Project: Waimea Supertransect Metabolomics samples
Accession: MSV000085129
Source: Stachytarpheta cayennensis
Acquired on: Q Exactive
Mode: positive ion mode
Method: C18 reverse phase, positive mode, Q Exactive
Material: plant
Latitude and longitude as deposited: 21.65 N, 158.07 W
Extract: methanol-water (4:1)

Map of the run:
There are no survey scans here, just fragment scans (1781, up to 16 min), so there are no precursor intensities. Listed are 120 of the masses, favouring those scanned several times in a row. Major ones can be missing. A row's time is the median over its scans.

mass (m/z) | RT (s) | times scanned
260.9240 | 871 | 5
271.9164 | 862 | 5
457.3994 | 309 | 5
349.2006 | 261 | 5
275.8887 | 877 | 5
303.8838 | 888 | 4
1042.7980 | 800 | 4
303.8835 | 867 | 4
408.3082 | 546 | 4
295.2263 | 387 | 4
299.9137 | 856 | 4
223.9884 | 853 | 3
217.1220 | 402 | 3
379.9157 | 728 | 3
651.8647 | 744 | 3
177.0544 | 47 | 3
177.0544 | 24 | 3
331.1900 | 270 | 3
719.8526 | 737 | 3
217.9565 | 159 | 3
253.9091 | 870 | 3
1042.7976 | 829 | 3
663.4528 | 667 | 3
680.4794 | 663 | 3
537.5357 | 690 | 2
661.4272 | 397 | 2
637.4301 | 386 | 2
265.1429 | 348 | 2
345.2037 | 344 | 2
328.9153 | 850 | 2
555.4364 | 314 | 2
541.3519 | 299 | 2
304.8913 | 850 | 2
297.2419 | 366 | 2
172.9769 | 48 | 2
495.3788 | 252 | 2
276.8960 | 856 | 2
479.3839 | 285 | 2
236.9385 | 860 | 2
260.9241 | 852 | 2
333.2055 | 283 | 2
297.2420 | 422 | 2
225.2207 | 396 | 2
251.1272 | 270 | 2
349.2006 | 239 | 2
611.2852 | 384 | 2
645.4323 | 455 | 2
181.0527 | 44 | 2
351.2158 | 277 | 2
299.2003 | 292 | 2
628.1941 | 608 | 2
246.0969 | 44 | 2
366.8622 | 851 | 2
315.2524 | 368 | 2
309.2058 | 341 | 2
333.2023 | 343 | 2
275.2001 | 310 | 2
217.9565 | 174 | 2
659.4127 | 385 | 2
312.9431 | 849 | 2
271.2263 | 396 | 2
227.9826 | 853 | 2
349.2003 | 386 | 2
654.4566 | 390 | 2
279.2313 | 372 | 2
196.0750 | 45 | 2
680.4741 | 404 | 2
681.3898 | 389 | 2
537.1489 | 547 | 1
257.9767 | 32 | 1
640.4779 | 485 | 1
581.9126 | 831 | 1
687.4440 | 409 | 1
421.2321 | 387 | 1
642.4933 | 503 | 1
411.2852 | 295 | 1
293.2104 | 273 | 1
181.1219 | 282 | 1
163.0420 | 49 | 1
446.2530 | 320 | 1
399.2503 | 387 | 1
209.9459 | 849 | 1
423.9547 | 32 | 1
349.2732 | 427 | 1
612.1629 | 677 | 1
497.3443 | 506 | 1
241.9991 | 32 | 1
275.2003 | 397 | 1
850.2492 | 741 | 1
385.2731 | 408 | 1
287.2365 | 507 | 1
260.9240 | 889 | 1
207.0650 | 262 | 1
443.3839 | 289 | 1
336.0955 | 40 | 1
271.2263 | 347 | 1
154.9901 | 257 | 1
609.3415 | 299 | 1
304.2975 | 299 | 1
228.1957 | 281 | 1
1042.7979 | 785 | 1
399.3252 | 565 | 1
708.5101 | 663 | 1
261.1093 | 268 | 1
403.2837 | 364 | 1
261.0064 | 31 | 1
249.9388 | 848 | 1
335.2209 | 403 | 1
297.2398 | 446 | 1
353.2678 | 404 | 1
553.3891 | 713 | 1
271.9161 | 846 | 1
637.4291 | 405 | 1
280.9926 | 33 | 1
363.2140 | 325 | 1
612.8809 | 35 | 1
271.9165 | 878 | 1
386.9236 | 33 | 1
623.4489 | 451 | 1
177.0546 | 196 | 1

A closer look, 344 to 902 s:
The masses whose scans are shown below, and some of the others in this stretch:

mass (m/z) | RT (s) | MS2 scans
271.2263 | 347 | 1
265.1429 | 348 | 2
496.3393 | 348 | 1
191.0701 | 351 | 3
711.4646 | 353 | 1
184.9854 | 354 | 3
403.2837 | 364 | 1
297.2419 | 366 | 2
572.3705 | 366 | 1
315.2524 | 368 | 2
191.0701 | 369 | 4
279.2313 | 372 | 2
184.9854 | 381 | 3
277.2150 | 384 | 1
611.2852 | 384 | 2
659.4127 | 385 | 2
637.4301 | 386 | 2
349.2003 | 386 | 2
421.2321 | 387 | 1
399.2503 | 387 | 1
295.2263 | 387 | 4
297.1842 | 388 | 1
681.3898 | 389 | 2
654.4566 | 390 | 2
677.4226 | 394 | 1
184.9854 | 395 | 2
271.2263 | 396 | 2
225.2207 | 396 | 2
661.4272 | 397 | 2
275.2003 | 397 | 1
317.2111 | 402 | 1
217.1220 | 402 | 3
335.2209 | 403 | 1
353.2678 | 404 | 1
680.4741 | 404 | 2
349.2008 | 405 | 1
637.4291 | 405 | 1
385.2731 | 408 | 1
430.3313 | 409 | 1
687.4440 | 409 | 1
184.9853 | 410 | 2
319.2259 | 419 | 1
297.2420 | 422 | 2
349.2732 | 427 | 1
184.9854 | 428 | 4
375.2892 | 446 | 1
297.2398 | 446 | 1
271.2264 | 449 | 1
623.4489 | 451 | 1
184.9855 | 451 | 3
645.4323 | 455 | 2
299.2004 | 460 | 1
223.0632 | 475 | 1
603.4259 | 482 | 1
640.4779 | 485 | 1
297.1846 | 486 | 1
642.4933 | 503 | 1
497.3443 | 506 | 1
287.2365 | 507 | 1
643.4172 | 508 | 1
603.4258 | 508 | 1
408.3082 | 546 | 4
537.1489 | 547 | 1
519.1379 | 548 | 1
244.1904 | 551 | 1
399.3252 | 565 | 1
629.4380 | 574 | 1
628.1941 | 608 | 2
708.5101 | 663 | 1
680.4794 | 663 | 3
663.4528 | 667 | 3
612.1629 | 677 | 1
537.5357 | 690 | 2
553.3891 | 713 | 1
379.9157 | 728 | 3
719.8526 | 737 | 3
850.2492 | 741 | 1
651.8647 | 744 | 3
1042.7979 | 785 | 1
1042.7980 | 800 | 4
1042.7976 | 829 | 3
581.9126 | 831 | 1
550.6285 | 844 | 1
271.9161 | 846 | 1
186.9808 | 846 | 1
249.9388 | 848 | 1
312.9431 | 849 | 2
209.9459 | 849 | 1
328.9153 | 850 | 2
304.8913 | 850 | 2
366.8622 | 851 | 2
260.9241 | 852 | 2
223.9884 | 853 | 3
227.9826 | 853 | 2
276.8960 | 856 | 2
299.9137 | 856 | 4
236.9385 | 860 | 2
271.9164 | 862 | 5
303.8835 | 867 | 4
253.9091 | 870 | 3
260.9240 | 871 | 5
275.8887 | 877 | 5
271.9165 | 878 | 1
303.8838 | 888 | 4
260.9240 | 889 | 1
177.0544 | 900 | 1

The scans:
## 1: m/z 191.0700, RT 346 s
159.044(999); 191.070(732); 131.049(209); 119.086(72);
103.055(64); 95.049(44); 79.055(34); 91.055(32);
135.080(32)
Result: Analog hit: Sinapyl alcohol | COc1cc(C=CCO)cc(OC)c1O | [M+H-H2O]+ | delta -2.0157 | -H2. 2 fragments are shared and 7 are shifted. Ion formula C11H11O3+. The scaffold is a hypothesis.
Peaks:
  191.070 = C11H11O3+ (precursor)
  159.044 = C10H7O2+ loss of CH4O
  135.080 = C9H11O+ loss of C2O2
  131.049 = C9H7O+ loss of C2H4O2
  119.086 = C9H11+ loss of C2O3
  103.055 = C8H7+ loss of C3H4O3
  95.049 = C6H7O+ loss of C5H4O2
  91.055 = C7H7+ loss of C4H4O3
  79.055 = C6H7+ loss of C5H4O3

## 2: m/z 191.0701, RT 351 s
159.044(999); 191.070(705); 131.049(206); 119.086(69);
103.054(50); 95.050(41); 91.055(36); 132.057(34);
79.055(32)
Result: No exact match. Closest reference: Sinapyl alcohol, COc1cc(C=CCO)cc(OC)c1O ([M+H-H2O]+ 193.0859), shifted by -2.0157 (-H2). (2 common, 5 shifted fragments) That gives C11H11O3+. The link is tentative.
Peaks:
  191.070 = C11H11O3+ (precursor)
  159.044 = C10H7O2+ loss of CH4O
  131.049 = C9H7O+ loss of C2H4O2
  119.086 = C9H11+ loss of C2O3
  103.054 = C8H7+ loss of C3H4O3
  95.050 = C6H7O+ loss of C5H4O2
  91.055 = C7H7+ loss of C4H4O3
  79.055 = C6H7+ loss of C5H4O3

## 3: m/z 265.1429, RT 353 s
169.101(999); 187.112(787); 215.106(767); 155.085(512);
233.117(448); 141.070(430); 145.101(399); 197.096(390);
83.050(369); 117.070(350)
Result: Composition C15H21O4+; not identified further. (p = 0.99).
Peaks:
  215.106 = C14H15O2+
  197.096 = C14H13O+
  187.112 = C13H15O+ loss of C2H6O3
  169.101 = C13H13+
  155.085 = C12H11+
  145.101 = C11H13+ loss of C4H8O4
  141.070 = C11H9+
  117.070 = C9H9+ loss of C6H12O4
  83.050 = C5H7O+ loss of C10H14O3

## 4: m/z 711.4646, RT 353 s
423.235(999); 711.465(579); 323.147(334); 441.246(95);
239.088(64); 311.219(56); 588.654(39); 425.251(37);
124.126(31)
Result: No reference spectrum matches. No confident formula.

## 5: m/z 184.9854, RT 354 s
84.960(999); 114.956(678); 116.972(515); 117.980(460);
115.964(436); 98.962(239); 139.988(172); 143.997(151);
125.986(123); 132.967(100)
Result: Likely inorganic or metal-containing ion. (p = 0.80)

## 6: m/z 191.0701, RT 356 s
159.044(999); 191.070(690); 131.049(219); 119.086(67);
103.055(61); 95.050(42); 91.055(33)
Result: Composition C11H11O3+; not identified further. (p = 1.00).
Peaks:
  191.070 = C11H11O3+ (precursor)
  159.044 = C10H7O2+ loss of CH4O
  131.049 = C9H7O+ loss of C2H4O2
  119.086 = C9H11+ loss of C2O3
  103.055 = C8H7+ loss of C3H4O3
  95.050 = C6H7O+ loss of C5H4O2

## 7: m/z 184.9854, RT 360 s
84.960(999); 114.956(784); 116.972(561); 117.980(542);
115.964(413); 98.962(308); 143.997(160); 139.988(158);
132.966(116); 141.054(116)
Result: Likely inorganic or metal-containing ion. (p = 0.80)

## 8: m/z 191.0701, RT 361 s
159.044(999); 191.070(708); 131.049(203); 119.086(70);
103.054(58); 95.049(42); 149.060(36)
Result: Level 3: related to the [M+H-H2O]+ ion of Sinapyl alcohol, COc1cc(C=CCO)cc(OC)c1O, with -H2 (-2.0157 Da). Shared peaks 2, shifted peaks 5. That gives C11H11O3+. The link is tentative.
Peaks:
  191.070 = C11H11O3+ (precursor)
  159.044 = C10H7O2+ loss of CH4O
  149.060 = C9H9O2+ loss of C2H2O
  131.049 = C9H7O+ loss of C2H4O2
  119.086 = C9H11+ loss of C2O3
  103.054 = C8H7+ loss of C3H4O3
  95.049 = C6H7O+ loss of C5H4O2

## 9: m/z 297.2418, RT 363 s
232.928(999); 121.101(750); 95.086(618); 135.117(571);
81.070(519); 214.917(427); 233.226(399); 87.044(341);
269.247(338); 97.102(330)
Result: Composition C18H33O3+; not identified further. (p = 0.99).
Peaks:
  269.247 = C17H33O2+ loss of CO
  233.226 = C17H29+ loss of CH2O2 + H2O
  135.117 = C10H15+ loss of C8H18O3
  121.101 = C9H13+ loss of C9H20O3
  97.102 = C7H13+
  95.086 = C7H11+
  87.044 = C4H7O2+
  81.070 = C6H9+

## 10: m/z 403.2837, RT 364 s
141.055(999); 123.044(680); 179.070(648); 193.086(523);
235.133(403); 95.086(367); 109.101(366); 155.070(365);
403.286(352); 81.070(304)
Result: Composition C25H39O4+; not identified further. (p = 0.98).
Peaks:
  403.286 = C25H39O4+ (precursor)
  235.133 = C14H19O3+ loss of C11H20O
  193.086 = C11H13O3+
  179.070 = C10H11O3+
  155.070 = C8H11O3+
  141.055 = C7H9O3+
  123.044 = C7H7O2+
  109.101 = C8H13+
  95.086 = C7H11+
  81.070 = C6H9+

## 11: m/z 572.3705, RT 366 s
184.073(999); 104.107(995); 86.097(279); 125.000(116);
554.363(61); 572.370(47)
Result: Fragments are those of a lysophosphatidylcholine. Mass fits LPC 22:4, C30H54NO7P, as [M+H]+.
Peaks:
  572.370 = C30H55NO7P+ (precursor)
  554.363 = C30H53NO6P+ loss of H2O
  184.073 = C5H15NO4P+
  125.000 = C2H6O4P+
  104.107 = C5H14NO+
  86.097 = C5H12N+

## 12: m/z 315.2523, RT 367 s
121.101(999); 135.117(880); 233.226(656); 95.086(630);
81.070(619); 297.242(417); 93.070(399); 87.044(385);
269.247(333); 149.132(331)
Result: Likely formula C18H34O4 ([M+H]+, ion C18H35O4+). (p = 0.96).
Peaks:
  297.242 = C18H33O3+ loss of H2O
  233.226 = C17H29+
  149.132 = C11H17+
  135.117 = C10H15+
  121.101 = C9H13+
  95.086 = C7H11+
  93.070 = C7H9+
  87.044 = C4H7O2+
  81.070 = C6H9+

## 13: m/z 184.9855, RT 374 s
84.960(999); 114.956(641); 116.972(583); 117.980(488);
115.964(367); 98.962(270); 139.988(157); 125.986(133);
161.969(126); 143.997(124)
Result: Likely inorganic or metal-containing ion. (p = 0.80)

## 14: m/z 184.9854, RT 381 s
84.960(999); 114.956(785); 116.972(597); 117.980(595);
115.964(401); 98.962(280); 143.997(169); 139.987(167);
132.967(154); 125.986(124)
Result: Likely inorganic or metal-containing ion. (p = 0.80)

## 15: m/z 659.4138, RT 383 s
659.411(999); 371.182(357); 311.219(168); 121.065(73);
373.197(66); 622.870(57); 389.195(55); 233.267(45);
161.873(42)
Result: Tentative composition C36H60NaO9+. A better scan would help confirm this. (p = 0.80).
Peaks:
  659.411 = C36H60NaO9+ (precursor)
  371.182 = C20H28NaO5+
  311.219 = C16H32NaO4+
  121.065 = C8H9O+

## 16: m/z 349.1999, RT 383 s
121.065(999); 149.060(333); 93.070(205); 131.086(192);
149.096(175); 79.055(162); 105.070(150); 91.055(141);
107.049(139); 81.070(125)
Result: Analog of Corticosterone (CC12CCC(=O)C=C1CCC1C2C(O)CC2(C)C(C(=O)CO)CCC12); mass difference +1.9793, +O -CH2. (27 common, 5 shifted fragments) So [M+H]+ of C20H28O5. Treat the relationship as a lead only.
Peaks:
  149.096 = C10H13O+
  149.060 = C9H9O2+
  131.086 = C10H11+
  121.065 = C8H9O+
  107.049 = C7H7O+
  105.070 = C8H9+
  93.070 = C7H9+
  91.055 = C7H7+
  81.070 = C6H9+
  79.055 = C6H7+

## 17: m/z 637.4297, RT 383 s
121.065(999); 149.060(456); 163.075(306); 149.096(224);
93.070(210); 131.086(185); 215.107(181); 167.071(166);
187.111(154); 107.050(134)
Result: Tentative composition C36H61O9+. A better scan would help confirm this. (p = 0.71).
Peaks:
  215.107 = C14H15O2+
  187.111 = C13H15O+
  167.071 = C9H11O3+
  163.075 = C10H11O2+
  149.096 = C10H13O+
  149.060 = C9H9O2+
  131.086 = C10H11+
  121.065 = C8H9O+
  107.050 = C7H7O+
  93.070 = C7H9+

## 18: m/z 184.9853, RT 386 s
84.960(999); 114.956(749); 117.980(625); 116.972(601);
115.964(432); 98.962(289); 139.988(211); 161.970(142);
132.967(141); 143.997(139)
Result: Likely inorganic or metal-containing ion. (p = 0.80)

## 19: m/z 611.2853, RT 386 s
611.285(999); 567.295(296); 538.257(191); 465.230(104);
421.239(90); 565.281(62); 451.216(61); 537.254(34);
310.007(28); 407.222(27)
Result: Likely formula C35H38N4O6 ([M+H]+, ion C35H39N4O6+). (p = 0.94). Likely class: Tetrapyrroles and derivatives.
Chance of each structure for C35H38N4O6 [M+H]+:
  CCC1=C(C)C2=NC1=CC1=NC(=C(CC(=O)OC)C3=NC(=CC4=NC(=C2)C(CC)=C4C)C(C)C3CCC(=O)O)C(C(=O)O)=C1C (in silico) 0.06
  CCC1c2cc3[nH]c4c(c3C)C(=O)C(C(=O)O)c4c3nc(cc4[nH]c(cc(n2)C1C)c(C(C)=O)c4C)C(C)C3CCC(=O)OC 0.06
  other 0.88
Peaks:
  611.285 = C35H39N4O6+ (precursor)
  565.281 = C34H37N4O4+ loss of CH2O2
  538.257 = C32H34N4O4+•
  537.254 = C34H35NO5+•
  465.230 = C29H29N4O2+ loss of C6H10O4
  451.216 = C30H29NO3+•
  407.222 = C26H31O4+

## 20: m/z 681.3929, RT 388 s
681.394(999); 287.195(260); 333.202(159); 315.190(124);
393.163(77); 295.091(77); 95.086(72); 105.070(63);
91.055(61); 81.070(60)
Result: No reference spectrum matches. No confident formula. Small ions: 105.070 C8H9+, 95.086 C7H11+, 91.055 C7H7+, 81.070 C6H9+.

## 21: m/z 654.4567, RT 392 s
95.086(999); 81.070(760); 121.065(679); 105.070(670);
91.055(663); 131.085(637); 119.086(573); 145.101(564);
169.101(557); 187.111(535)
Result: Tentative composition C36H64NO9+. Another ion of the same compound would help confirm this. (p = 0.70).
Peaks:
  187.111 = C13H15O+
  169.101 = C13H13+
  145.101 = C11H13+
  131.085 = C10H11+
  121.065 = C8H9O+
  119.086 = C9H11+
  105.070 = C8H9+
  95.086 = C7H11+
  91.055 = C7H7+
  81.070 = C6H9+

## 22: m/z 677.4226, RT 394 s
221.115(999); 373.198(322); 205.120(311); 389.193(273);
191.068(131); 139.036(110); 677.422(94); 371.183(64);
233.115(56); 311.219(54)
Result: Tentative composition C36H62NaO10+. (p = 0.52).
Peaks:
  677.422 = C36H62NaO10+ (precursor)
  389.193 = C20H30NaO6+
  371.183 = C20H28NaO5+
  311.219 = C16H32NaO4+
  233.115 = C12H18NaO3+
  221.115 = C11H18NaO3+
  205.120 = C11H18NaO2+
  191.068 = C9H12NaO3+
  139.036 = C5H8NaO3+

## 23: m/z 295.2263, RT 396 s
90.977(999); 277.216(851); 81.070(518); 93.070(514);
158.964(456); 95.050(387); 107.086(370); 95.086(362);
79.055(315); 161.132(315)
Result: Composition C18H31O3+; not identified further. (p = 1.00).
Peaks:
  161.132 = C12H17+ loss of C6H14O3
  107.086 = C8H11+ loss of C10H20O3
  95.086 = C7H11+
  95.050 = C6H7O+
  93.070 = C7H9+
  81.070 = C6H9+
  79.055 = C6H7+

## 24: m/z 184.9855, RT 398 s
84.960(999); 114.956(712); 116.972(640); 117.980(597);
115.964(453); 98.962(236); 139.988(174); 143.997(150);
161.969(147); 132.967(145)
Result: Likely inorganic or metal-containing ion. (p = 0.80)

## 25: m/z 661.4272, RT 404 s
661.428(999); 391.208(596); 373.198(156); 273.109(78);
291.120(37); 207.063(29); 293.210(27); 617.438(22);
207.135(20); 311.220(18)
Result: Tentative composition C36H62NaO9+. (p = 0.70).
Peaks:
  661.428 = C36H62NaO9+ (precursor)
  391.208 = C20H32NaO6+
  293.210 = C16H30NaO3+
  291.120 = C14H20NaO5+
  273.109 = C14H18NaO4+
  207.063 = C9H12NaO4+

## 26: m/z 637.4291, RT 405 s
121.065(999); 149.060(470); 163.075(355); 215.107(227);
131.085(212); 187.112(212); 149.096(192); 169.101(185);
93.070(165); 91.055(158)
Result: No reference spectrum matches. No confident formula. Small ions: 169.101 C13H13+, 131.085 C10H11+, 121.065 C8H9O+, 93.070 C7H9+, 91.055 C7H7+.

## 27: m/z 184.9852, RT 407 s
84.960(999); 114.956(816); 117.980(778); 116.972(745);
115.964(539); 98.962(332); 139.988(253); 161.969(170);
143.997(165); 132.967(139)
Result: Likely inorganic or metal-containing ion. (p = 0.80)

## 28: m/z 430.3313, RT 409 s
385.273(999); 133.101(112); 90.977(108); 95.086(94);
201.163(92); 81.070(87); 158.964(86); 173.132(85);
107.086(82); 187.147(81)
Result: Tentative composition C27H44NO3+. (p = 0.83).
Peaks:
  385.273 = C25H37O3+ loss of C2H7N
  201.163 = C15H21+
  173.132 = C13H17+
  133.101 = C10H13+
  107.086 = C8H11+
  95.086 = C7H11+
  81.070 = C6H9+

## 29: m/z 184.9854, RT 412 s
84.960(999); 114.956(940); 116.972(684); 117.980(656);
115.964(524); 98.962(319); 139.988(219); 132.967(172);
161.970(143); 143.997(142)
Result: Likely inorganic or metal-containing ion. (p = 0.80)

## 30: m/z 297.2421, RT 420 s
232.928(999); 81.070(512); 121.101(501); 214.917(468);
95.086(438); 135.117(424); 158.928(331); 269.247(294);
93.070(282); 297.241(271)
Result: Composition C18H33O3+; not identified further. (p = 0.98).
Peaks:
  297.241 = C18H33O3+ (precursor)
  269.247 = C17H33O2+ loss of CO
  135.117 = C10H15+ loss of C8H18O3
  121.101 = C9H13+ loss of C9H20O3
  95.086 = C7H11+
  93.070 = C7H9+
  81.070 = C6H9+

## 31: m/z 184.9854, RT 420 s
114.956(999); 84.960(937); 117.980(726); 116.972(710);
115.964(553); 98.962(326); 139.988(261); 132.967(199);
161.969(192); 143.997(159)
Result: Likely inorganic or metal-containing ion. (p = 0.80)

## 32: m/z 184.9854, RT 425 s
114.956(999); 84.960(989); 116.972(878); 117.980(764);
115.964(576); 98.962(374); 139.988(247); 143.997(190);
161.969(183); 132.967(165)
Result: Likely inorganic or metal-containing ion. (p = 0.80)

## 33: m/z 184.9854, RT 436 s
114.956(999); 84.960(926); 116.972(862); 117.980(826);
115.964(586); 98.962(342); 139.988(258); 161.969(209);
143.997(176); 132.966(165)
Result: Likely inorganic or metal-containing ion. (p = 0.80)

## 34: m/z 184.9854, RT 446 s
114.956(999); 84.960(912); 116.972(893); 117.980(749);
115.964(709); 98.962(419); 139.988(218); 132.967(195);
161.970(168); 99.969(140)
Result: Likely inorganic or metal-containing ion. (p = 0.80)

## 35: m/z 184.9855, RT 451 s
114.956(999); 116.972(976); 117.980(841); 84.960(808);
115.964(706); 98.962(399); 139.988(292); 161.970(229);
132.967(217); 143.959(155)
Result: Likely inorganic or metal-containing ion. (p = 0.80)

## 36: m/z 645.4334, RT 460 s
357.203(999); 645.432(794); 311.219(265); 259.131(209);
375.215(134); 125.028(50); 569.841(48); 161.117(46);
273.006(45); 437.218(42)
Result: Tentatively CCCCCCCCCCCCC(=O)OC(CO)COC(=O)CCCC=CCC1C(=O)CC(O)C1C=CC(O)CCCCC or a related isomer (C36H62O8, [M+Na]+). (p = 0.51).
Peaks:
  645.432 = C36H62NaO8+ (precursor)
  375.215 = C20H32NaO5+
  357.203 = C20H30NaO4+
  259.131 = C14H20NaO3+
  161.117 = C8H17O3+

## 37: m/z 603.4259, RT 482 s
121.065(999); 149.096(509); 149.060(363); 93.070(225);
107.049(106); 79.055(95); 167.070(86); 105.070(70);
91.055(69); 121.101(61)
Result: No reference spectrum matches. No confident formula. Small ions: 149.096 C10H13O+, 121.101 C9H13+, 121.065 C8H9O+, 107.049 C7H7O+, 105.070 C8H9+, 93.070 C7H9+, 91.055 C7H7+, 79.055 C6H7+.

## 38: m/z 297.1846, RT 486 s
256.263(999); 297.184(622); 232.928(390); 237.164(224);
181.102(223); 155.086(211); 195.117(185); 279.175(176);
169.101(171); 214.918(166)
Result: Composition C20H25O2+; not identified further. (p = 1.00).
Peaks:
  297.184 = C20H25O2+ (precursor)
  279.175 = C20H23O+ loss of H2O
  237.164 = C18H21+ loss of C2H4O2
  195.117 = C15H15+ loss of C5H10O2
  181.102 = C14H13+ loss of C6H12O2
  169.101 = C13H13+ loss of C7H12O2
  155.086 = C12H11+ loss of C8H14O2

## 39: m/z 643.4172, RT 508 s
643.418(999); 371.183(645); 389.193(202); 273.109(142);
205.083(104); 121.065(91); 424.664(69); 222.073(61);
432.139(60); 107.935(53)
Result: Tentative composition C36H60NaO8+. (p = 0.72).
Peaks:
  643.418 = C36H60NaO8+ (precursor)
  389.193 = C20H30NaO6+
  371.183 = C20H28NaO5+
  205.083 = C10H14NaO3+
  121.065 = C8H9O+

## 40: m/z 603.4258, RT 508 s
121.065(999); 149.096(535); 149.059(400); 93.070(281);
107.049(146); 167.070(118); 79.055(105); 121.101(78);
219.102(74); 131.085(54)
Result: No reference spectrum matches. Tentative formulas, best first: C36H59O7+ 0.64. If right, neutral C36H58O7, [M+H]+. Under C36H59O7+: fragment formulas: 219.102 C13H15O3+, 167.070 C9H11O3+, 149.096 C10H13O+, 149.059 C9H9O2+, 131.085 C10H11+, 121.101 C9H13+, 121.065 C8H9O+, 107.049 C7H7O+, 93.070 C7H9+, 79.055 C6H7+.

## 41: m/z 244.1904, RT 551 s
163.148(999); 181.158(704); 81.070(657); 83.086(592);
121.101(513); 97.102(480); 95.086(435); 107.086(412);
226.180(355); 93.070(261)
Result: Composition C13H26NO3+; not identified further. (p = 1.00).
Peaks:
  226.180 = C13H24NO2+ loss of H2O
  181.158 = C12H21O+ loss of CH5NO2
  163.148 = C12H19+
  121.101 = C9H13+
  107.086 = C8H11+
  97.102 = C7H13+ loss of C6H13NO3
  95.086 = C7H11+ loss of C6H15NO3
  93.070 = C7H9+
  83.086 = C6H11+ loss of C7H15NO3
  81.070 = C6H9+ loss of C7H17NO3

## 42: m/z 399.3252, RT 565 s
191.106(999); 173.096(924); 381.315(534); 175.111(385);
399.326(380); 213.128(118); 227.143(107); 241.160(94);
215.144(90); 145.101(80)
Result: Likely formula C27H42O2 ([M+H]+, ion C27H43O2+). (p = 0.91). Likely class: Steroids and steroid derivatives.
Chance of each structure for C27H42O2 [M+H]+:
  CC(C)CCCC(C)C1CCC2C3=C(CCC21C)C1(C)CCC(O)CC1=CC3=O 0.44
  CC1=C(C=CC2=CCCC3(C)C2CCC3C(C)CCCC(C)C)CC(O)CC1=O 0.06
  other 0.50
Peaks:
  399.326 = C27H43O2+ (precursor)
  381.315 = C27H41O+ loss of H2O
  227.143 = C16H19O+ loss of C11H24O
  215.144 = C15H19O+ loss of C12H24O
  213.128 = C15H17O+ loss of C12H26O
  191.106 = C12H15O2+
  175.111 = C12H15O+
  173.096 = C12H13O+
  145.101 = C11H13+

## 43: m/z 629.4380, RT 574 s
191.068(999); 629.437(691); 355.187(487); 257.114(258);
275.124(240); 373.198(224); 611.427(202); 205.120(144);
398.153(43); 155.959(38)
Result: Tentative composition C36H62NaO7+. (p = 0.66).
Peaks:
  629.437 = C36H62NaO7+ (precursor)
  611.427 = C36H60NaO6+ loss of H2O
  373.198 = C20H30NaO5+
  355.187 = C20H28NaO4+
  257.114 = C14H18NaO3+
  205.120 = C11H18NaO2+
  191.068 = C9H12NaO3+

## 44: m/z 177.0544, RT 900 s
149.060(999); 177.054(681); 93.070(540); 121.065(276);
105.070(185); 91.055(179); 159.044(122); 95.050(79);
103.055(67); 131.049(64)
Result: Composition C10H9O3+; not identified further. (p = 1.00). Likely class: Benzofurans.
Peaks:
  177.054 = C10H9O3+ (precursor)
  159.044 = C10H7O2+ loss of H2O
  149.060 = C9H9O2+ loss of CO
  131.049 = C9H7O+ loss of CH2O2
  121.065 = C8H9O+ loss of C2O2
  105.070 = C8H9+ loss of C2O3
  103.055 = C8H7+ loss of C2H2O3
  95.050 = C6H7O+ loss of C4H2O2
  93.070 = C7H9+ loss of C3O3
  91.055 = C7H7+ loss of C3H2O3

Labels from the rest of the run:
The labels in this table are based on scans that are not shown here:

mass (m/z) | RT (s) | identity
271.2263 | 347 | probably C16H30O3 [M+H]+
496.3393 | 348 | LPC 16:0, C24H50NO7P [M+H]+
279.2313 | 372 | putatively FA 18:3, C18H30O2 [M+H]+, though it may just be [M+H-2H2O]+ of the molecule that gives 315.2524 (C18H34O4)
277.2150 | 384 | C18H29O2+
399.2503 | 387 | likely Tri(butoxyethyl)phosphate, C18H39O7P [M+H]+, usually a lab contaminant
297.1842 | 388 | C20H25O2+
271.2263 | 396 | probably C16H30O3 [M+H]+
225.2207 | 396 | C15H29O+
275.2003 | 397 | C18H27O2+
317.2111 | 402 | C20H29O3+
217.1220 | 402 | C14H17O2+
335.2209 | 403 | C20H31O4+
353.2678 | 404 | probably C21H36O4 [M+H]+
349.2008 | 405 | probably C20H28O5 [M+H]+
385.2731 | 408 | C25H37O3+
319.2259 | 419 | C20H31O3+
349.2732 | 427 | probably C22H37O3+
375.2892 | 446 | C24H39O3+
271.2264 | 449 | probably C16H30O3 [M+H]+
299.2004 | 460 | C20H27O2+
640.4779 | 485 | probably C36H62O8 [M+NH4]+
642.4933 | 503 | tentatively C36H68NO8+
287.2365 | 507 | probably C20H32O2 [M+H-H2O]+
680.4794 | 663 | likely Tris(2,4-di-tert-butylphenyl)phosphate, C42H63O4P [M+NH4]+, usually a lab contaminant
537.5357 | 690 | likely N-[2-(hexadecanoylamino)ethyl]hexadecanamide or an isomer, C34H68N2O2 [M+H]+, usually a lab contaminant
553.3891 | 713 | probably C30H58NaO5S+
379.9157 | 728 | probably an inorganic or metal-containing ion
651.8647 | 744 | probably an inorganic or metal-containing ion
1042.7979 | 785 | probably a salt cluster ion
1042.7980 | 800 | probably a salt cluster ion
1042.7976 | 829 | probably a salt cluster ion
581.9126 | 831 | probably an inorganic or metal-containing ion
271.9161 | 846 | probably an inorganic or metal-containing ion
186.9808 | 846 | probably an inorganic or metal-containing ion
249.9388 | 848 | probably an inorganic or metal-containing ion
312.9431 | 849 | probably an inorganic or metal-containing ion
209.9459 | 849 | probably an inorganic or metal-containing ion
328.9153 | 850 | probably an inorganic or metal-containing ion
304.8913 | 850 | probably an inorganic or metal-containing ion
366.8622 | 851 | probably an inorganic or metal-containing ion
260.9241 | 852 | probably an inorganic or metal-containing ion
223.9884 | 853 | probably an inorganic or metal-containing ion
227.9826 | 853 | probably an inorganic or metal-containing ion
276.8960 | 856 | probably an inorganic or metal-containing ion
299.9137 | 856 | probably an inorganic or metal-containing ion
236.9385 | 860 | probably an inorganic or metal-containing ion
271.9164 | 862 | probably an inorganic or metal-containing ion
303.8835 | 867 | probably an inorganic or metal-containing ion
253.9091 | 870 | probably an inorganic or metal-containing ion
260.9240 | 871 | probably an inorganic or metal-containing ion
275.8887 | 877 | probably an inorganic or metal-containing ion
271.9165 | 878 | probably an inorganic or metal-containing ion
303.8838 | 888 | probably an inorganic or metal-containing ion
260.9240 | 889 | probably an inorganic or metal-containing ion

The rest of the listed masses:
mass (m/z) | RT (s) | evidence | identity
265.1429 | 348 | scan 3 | C15H21O4+
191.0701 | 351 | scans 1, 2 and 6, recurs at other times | C11H11O3+ (perhaps background, or a peak's tail)
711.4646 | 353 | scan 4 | unknown
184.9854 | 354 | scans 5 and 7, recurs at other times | probably an inorganic or metal-containing ion (perhaps background, or a peak's tail)
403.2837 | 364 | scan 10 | C25H39O4+
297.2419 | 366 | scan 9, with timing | probably [M+H-H2O]+ of the molecule that gives 315.2524 (C18H34O4)
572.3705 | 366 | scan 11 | LPC 22:4, C30H54NO7P [M+H]+
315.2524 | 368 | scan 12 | probably C18H34O4 [M+H]+
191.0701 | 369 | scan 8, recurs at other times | C11H11O3+ (perhaps background, or a peak's tail)
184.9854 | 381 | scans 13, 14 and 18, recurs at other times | probably an inorganic or metal-containing ion (perhaps background, or a peak's tail)
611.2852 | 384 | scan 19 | probably C35H38N4O6 [M+H]+
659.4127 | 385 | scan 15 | tentatively C36H60NaO9+
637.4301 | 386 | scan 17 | tentatively C36H61O9+
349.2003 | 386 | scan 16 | probably C20H28O5 [M+H]+
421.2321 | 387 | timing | probably [M+Na]+ of the molecule that gives 399.2503 (likely Tri(butoxyethyl)phosphate), usually a lab contaminant
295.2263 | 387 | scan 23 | C18H31O3+
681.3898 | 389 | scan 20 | unknown
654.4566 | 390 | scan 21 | tentatively C36H64NO9+
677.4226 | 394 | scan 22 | tentatively C36H62NaO10+
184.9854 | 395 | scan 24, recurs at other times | probably an inorganic or metal-containing ion (perhaps background, or a peak's tail)
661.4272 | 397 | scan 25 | tentatively C36H62NaO9+
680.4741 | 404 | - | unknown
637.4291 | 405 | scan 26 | unknown
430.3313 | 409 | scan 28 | tentatively C27H44NO3+
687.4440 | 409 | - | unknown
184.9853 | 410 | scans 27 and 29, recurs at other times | probably an inorganic or metal-containing ion (perhaps background, or a peak's tail)
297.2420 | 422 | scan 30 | C18H33O3+
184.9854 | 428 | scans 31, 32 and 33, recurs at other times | probably an inorganic or metal-containing ion (perhaps background, or a peak's tail)
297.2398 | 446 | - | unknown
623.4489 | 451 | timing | probably [M+H]+ of the molecule that gives 645.4323 (C36H62O8)
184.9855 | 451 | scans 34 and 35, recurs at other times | probably an inorganic or metal-containing ion (perhaps background, or a peak's tail)
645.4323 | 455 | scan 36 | tentatively CCCCCCCCCCCCC(=O)OC(CO)COC(=O)CCCC=CCC1C(=O)CC(O)C1C=CC(O)CCCCC or an isomer, C36H62O8 [M+Na]+
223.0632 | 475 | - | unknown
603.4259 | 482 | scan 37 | unknown
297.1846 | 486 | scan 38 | C20H25O2+
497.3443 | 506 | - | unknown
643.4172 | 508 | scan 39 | tentatively C36H60NaO8+
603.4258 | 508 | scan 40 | unknown
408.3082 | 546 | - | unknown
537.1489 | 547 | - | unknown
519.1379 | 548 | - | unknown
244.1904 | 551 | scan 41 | C13H26NO3+
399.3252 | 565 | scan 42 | probably C27H42O2 [M+H]+
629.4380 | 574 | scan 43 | tentatively C36H62NaO7+
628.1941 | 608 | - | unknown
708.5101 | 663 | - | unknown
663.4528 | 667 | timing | probably [M+H]+ of the molecule that gives 680.4794 (likely Tris(2,4-di-tert-butylphenyl)phosphate), usually a lab contaminant
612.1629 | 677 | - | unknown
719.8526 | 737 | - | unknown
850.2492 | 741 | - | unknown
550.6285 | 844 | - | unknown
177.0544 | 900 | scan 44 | C10H9O3+

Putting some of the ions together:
- At 368 s, 2 masses probably come from one molecule, C18H34O4: 315.2524 [M+H]+ and 297.2419 [M+H-H2O]+.
- At 387 s, 2 masses probably come from one molecule, likely Tri(butoxyethyl)phosphate (C18H39O7P), usually a lab contaminant: 399.2503 [M+H]+ and 421.2321 [M+Na]+.
- At 455 s, 2 masses probably come from one molecule, tentatively CCCCCCCCCCCCC(=O)OC(CO)COC(=O)CCCC=CCC1C(=O)CC(O)C1C=CC(O)CCCCC or an isomer (C36H62O8): 645.4323 [M+Na]+ and 623.4489 [M+H]+.
- At 663 s, 2 masses probably come from one molecule, likely Tris(2,4-di-tert-butylphenyl)phosphate (C42H63O4P), usually a lab contaminant: 680.4794 [M+NH4]+ and 663.4528 [M+H]+.